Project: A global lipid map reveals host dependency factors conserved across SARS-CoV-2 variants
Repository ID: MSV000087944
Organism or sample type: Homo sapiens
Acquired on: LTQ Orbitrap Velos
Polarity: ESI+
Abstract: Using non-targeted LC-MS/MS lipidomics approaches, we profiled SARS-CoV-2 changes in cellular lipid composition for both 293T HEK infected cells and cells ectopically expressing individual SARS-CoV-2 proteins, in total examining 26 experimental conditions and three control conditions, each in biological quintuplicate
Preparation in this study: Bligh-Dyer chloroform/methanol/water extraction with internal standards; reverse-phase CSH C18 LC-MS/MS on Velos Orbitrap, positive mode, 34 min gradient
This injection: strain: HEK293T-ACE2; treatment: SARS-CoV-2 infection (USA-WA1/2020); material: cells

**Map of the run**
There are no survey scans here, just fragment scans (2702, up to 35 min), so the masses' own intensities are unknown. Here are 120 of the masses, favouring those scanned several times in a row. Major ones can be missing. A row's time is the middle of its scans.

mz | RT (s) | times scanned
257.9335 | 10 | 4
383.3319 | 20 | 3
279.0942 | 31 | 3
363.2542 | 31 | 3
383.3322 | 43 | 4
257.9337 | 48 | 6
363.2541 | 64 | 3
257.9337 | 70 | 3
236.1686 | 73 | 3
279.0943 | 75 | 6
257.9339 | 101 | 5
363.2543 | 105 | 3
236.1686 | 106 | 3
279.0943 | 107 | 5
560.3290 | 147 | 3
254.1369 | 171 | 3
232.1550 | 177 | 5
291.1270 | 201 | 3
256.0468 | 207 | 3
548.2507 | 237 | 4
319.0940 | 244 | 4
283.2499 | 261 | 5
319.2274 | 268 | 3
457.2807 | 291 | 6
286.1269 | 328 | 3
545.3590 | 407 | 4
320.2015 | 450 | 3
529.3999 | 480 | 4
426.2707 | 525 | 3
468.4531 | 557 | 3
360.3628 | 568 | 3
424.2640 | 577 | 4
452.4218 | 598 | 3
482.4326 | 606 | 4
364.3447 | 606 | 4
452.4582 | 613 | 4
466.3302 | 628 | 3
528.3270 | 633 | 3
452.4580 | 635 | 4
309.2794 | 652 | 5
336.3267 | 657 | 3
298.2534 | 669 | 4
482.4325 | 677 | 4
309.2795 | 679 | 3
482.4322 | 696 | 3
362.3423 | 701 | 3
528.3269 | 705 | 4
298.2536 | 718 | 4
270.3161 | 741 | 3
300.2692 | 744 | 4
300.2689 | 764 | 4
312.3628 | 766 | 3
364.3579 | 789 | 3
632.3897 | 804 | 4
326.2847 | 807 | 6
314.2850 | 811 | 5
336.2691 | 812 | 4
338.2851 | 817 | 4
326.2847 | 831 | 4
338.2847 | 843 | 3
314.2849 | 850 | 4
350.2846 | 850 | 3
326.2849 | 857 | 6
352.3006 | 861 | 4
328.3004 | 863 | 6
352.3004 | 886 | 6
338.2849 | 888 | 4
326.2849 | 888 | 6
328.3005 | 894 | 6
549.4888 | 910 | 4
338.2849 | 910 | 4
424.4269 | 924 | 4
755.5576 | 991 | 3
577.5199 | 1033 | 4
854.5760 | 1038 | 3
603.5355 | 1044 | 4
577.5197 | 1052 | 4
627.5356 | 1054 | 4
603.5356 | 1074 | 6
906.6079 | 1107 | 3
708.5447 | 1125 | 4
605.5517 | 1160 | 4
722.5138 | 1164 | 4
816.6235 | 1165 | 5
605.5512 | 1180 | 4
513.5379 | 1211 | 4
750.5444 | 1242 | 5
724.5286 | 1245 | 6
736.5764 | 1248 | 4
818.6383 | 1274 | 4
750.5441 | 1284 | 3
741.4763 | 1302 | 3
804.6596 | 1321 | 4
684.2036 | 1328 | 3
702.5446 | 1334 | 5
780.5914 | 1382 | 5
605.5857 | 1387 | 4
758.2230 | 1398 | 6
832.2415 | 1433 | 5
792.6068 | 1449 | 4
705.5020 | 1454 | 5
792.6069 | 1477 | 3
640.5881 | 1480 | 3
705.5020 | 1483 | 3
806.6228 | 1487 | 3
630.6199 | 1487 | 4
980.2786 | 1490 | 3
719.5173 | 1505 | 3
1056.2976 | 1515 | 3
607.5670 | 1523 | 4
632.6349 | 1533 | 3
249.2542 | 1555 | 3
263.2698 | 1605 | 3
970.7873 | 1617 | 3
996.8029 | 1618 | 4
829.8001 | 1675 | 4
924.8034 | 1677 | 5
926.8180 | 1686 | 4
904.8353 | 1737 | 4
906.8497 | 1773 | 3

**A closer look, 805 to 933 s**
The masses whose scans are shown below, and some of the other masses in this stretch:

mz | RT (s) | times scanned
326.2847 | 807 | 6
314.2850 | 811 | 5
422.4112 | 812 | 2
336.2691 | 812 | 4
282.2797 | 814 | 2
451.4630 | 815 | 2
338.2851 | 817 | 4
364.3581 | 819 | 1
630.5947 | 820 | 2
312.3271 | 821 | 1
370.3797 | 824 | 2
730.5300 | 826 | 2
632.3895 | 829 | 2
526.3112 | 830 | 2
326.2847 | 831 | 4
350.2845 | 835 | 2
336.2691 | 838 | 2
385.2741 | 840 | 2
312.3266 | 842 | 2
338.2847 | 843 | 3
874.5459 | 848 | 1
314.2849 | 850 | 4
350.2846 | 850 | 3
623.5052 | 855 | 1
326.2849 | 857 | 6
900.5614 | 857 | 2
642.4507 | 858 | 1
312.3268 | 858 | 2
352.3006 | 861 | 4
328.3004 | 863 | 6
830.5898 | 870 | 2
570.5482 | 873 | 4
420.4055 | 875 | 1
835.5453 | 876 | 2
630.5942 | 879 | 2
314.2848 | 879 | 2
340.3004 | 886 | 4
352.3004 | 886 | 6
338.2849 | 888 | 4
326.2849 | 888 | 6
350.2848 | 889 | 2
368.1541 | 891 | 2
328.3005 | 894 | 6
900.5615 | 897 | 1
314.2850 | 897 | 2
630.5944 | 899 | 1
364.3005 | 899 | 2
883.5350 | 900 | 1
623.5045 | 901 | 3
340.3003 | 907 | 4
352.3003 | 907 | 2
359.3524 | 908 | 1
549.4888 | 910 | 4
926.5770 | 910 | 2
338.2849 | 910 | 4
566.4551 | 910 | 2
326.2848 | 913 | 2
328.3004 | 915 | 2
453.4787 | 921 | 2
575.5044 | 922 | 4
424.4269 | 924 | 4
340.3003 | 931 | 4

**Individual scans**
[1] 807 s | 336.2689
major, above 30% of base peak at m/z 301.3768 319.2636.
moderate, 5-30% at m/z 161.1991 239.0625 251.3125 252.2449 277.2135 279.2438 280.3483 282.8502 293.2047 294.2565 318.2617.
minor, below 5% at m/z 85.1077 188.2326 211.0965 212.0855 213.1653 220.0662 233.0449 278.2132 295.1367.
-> Best ion formula, uncertain: C24H34N+. A better scan would help confirm this. Much of the strong signal is not assigned to this ion.

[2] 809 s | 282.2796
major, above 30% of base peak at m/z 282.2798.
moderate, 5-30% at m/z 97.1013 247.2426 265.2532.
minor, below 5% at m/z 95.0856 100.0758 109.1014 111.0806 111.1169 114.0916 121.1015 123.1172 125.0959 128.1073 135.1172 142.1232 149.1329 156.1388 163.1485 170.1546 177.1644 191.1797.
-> Tentatively the lipid FA 18:1 amide (C18H35NO, [M+H]+). (p = 0.61).
Peaks:
  m/z 282.2798 precursor
  m/z 265.2532 C18H33O+ (NH3 lost)
  m/z 247.2426 C18H31+ (H2O + NH3 lost)
  m/z 170.1546 C10H20NO+
  m/z 156.1388 C9H18NO+
  m/z 149.1329 C11H17+
  m/z 142.1232 C8H16NO+
  m/z 135.1172 C10H15+
  m/z 128.1073 C7H14NO+
  m/z 125.0959 C8H13O+
  m/z 123.1172 C9H15+
  m/z 121.1015 C9H13+
  m/z 114.0916 C6H12NO+
  m/z 111.1169 C8H15+
  m/z 111.0806 C7H11O+
  m/z 109.1014 C8H13+
  m/z 100.0758 C5H10NO+
  m/z 97.1013 C7H13+
  m/z 95.0856 C7H11+

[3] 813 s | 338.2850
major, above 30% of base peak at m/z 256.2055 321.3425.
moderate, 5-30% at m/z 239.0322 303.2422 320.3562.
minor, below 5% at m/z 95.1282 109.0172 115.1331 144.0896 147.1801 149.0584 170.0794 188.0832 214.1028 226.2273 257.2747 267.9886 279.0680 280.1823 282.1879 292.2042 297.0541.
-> Best ion formula, uncertain: C24H36N+.

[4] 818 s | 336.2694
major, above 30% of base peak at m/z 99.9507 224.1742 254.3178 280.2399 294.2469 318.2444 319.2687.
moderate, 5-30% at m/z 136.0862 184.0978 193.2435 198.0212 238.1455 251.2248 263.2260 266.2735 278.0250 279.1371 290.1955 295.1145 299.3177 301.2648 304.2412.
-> Ion formula C24H34N+; adduct and structure open. A better scan would help confirm this. Much of the strong signal is not assigned to this ion.

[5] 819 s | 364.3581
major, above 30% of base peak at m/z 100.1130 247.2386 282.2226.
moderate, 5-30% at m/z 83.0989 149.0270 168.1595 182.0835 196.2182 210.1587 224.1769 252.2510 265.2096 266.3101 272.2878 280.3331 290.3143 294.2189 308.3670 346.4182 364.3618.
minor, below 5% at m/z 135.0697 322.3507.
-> Ion formula C24H46NO+; adduct and structure open. A better scan would help confirm this. Much of the strong signal is not assigned to this ion.

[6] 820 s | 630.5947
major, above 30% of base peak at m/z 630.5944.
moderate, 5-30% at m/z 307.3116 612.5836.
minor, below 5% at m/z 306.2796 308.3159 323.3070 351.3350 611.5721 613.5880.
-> Reads as inorganic or metal-containing ion. A better scan would help confirm this. (p = 0.78)

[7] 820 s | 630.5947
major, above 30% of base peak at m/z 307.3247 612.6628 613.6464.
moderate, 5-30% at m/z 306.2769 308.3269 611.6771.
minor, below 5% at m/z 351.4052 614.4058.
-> Reads as inorganic or metal-containing ion. A better scan would help confirm this. (p = 0.78)

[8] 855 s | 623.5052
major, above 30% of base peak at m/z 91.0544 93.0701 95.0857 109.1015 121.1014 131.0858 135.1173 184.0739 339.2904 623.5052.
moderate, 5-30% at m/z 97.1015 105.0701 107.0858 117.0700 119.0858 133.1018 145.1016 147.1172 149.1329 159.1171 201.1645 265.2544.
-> Formula only (level 4): ion C41H67O4+; adduct uncertain.
Peaks:
  m/z 623.5052 precursor
  m/z 339.2904 C21H39O3+
  m/z 201.1645 C15H21+
  m/z 159.1171 C12H15+
  m/z 149.1329 C11H17+
  m/z 147.1172 C11H15+
  m/z 145.1016 C11H13+
  m/z 135.1173 C10H15+
  m/z 133.1018 C10H13+
  m/z 131.0858 C10H11+
  m/z 121.1014 C9H13+
  m/z 119.0858 C9H11+
  m/z 117.0700 C9H9+
  m/z 109.1015 C8H13+
  m/z 107.0858 C8H11+
  m/z 105.0701 C8H9+
  m/z 97.1015 C7H13+
  m/z 95.0857 C7H11+
  m/z 93.0701 C7H9+
  m/z 91.0544 C7H7+

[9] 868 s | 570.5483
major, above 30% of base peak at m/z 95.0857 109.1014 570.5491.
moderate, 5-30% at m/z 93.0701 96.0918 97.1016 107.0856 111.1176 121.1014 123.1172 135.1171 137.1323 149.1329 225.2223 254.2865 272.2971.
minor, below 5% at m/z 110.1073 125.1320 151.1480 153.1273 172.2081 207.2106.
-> Tentative formulas, best first: C35H72NO4+, score 0.40. By mass alone: 151.1480 C11H19+, 149.1329 C11H17+, 137.1323 C10H17+, 135.1171 C10H15+, 123.1172 C9H15+, 121.1014 C9H13+, 111.1176 C8H15+, 109.1014 C8H13+, 107.0856 C8H11+, 97.1016 C7H13+, 95.0857 C7H11+, 93.0701 C7H9+.

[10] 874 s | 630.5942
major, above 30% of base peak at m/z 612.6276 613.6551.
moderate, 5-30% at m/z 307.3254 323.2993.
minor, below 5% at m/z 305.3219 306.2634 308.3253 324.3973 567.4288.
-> Reads as inorganic or metal-containing ion. A better scan would help confirm this. (p = 0.78)

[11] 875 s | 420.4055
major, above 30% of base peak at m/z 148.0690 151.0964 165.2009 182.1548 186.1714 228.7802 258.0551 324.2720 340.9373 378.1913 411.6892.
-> Best ion formula, uncertain: C24H54NO4+.

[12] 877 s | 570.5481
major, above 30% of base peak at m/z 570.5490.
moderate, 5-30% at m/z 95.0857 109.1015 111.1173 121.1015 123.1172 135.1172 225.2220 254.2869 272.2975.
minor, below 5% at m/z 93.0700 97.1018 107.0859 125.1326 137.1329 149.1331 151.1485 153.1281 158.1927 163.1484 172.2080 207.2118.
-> By mass alone: 163.1484 C12H19+, 153.1281 C10H17O+, 151.1485 C11H19+, 149.1331 C11H17+, 137.1329 C10H17+, 135.1172 C10H15+, 125.1326 C9H17+, 123.1172 C9H15+, 121.1015 C9H13+, 111.1173 C8H15+, 109.1015 C8H13+, 107.0859 C8H11+, 97.1018 C7H13+, 95.0857 C7H11+, 93.0700 C7H9+.

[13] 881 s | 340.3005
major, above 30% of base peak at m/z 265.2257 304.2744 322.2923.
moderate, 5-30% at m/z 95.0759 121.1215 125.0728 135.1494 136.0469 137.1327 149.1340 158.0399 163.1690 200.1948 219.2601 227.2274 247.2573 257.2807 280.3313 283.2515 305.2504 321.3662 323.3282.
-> Ion formula C24H38N+; adduct and structure open. A better scan would help confirm this.

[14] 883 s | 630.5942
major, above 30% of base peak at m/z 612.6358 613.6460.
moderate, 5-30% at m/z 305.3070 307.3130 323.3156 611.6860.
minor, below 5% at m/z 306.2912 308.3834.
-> Reads as inorganic or metal-containing ion. (p = 0.80)

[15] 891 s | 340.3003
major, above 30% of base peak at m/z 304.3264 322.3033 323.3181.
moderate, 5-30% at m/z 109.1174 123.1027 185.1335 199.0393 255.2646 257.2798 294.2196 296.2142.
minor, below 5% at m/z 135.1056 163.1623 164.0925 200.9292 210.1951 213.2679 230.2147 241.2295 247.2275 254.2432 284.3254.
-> Ion formula C24H38N+; adduct and structure open. A better scan would help confirm this. Much of the strong signal is not assigned to this ion.

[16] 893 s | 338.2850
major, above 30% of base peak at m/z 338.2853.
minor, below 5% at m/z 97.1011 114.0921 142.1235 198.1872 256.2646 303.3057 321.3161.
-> By mass alone: 114.0921 C6H12NO+, 97.1011 C7H13+.

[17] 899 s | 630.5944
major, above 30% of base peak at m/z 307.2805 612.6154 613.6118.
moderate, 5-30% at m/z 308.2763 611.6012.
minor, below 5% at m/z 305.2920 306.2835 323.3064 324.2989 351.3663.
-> Reads as inorganic or metal-containing ion. A better scan would help confirm this. (p = 0.78)

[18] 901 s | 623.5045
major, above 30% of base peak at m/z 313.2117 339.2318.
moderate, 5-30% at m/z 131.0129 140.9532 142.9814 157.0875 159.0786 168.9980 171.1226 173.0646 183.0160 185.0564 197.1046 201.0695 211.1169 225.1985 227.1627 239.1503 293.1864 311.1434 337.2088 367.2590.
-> Ion formula C41H67O4+; adduct and structure open. A better scan would help confirm this. Much of the strong signal is not assigned to this ion.

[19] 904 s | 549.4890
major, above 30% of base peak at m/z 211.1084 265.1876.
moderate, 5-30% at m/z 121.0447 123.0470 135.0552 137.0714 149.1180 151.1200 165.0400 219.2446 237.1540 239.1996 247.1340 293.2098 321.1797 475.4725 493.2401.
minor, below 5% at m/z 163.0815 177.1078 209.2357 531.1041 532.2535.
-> Ion formula C35H65O4+; adduct and structure open. A better scan would help confirm this. Much of the strong signal is not assigned to this ion.

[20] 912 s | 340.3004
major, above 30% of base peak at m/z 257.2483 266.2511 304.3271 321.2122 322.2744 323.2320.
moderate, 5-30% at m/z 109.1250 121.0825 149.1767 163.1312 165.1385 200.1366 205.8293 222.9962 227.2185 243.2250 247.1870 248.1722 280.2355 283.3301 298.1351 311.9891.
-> No confident match or formula.

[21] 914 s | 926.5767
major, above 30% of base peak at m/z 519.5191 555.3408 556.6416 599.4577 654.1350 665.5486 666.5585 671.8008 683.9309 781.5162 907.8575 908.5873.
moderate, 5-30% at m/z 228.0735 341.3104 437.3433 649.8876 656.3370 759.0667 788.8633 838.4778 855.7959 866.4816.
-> Best ion formula, uncertain: C49H85NO13P+.

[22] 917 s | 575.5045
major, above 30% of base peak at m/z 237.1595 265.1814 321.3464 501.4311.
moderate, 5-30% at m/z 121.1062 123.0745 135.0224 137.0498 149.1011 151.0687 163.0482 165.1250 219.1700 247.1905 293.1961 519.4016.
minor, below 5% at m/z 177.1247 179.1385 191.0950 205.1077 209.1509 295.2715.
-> Best ion formula, uncertain: C37H67O4+.

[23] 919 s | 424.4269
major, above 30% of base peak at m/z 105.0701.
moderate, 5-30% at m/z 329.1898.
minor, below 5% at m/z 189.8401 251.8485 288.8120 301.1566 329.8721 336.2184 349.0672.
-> Tentative formulas, best first: C26H54N3O+, score 0.08. By mass alone: 105.0701 C8H9+.

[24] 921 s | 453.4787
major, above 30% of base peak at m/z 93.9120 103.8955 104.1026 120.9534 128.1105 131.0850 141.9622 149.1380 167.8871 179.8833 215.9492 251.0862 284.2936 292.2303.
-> Best ion formula, uncertain: C29H61N2O+. A better scan would help confirm this.

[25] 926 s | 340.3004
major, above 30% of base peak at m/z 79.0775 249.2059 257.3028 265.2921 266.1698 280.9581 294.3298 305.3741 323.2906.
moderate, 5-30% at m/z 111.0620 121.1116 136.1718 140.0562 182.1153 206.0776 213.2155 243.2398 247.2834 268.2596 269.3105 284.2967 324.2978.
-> Ion formula C24H38N+; adduct and structure open. A better scan would help confirm this. Much of the strong signal is not assigned to this ion.

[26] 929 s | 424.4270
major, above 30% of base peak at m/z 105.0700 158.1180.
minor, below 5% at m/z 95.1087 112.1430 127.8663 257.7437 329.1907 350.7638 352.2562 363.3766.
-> By mass alone: 158.1180 C8H16NO2+, 105.0700 C8H9+.

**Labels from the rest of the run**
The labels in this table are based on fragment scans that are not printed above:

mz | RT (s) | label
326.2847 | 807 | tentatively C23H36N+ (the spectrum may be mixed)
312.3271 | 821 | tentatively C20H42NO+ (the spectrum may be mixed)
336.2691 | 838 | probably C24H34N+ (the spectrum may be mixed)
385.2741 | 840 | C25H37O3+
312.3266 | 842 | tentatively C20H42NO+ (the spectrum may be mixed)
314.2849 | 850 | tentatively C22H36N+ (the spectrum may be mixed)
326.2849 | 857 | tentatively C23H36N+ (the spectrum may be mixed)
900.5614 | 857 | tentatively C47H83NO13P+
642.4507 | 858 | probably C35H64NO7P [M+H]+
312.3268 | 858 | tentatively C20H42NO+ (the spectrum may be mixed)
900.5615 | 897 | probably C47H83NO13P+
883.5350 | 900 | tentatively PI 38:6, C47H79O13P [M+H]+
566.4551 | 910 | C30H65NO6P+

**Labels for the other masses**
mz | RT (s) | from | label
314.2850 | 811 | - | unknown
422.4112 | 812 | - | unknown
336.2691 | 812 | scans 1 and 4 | tentatively C24H34N+ (the spectrum may be mixed)
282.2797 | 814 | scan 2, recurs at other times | tentatively FA 18:1 amide, C18H35NO [M+H]+, usually a lab contaminant (perhaps background, or a peak's tail)
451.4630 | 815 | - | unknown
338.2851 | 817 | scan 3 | tentatively C24H36N+
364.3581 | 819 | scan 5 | probably C24H46NO+ (the spectrum may be mixed)
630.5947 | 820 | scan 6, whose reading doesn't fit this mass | unknown
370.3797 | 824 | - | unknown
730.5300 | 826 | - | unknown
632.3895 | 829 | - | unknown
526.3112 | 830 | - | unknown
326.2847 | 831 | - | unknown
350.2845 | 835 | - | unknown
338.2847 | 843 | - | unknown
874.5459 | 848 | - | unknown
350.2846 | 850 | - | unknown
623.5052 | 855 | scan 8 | C41H67O4+
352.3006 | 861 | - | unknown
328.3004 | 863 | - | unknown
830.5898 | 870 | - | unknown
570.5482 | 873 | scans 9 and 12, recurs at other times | unknown (perhaps background, or a peak's tail)
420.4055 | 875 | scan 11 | tentatively C24H54NO4+
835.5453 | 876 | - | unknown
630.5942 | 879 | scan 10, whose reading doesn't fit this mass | unknown
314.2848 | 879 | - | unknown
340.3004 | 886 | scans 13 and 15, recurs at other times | probably C24H38N+ (perhaps background, or a peak's tail)
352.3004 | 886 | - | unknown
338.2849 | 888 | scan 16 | unknown
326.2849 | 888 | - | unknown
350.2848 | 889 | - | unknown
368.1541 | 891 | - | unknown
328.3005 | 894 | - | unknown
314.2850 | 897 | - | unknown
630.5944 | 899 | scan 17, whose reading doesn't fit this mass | unknown
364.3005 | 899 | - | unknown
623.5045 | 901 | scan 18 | probably C41H67O4+ (the spectrum may be mixed)
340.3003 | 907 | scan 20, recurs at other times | unknown (perhaps background, or a peak's tail)
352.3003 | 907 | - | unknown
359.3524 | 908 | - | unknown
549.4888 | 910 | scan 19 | probably C35H65O4+ (the spectrum may be mixed)
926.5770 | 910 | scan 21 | tentatively C49H85NO13P+
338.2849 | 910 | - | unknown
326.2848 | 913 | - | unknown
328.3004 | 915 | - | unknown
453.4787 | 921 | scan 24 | tentatively C29H61N2O+
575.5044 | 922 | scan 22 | tentatively C37H67O4+
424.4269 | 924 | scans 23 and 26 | unknown
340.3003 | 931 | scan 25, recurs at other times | probably C24H38N+ (the spectrum may be mixed) (perhaps background, or a peak's tail)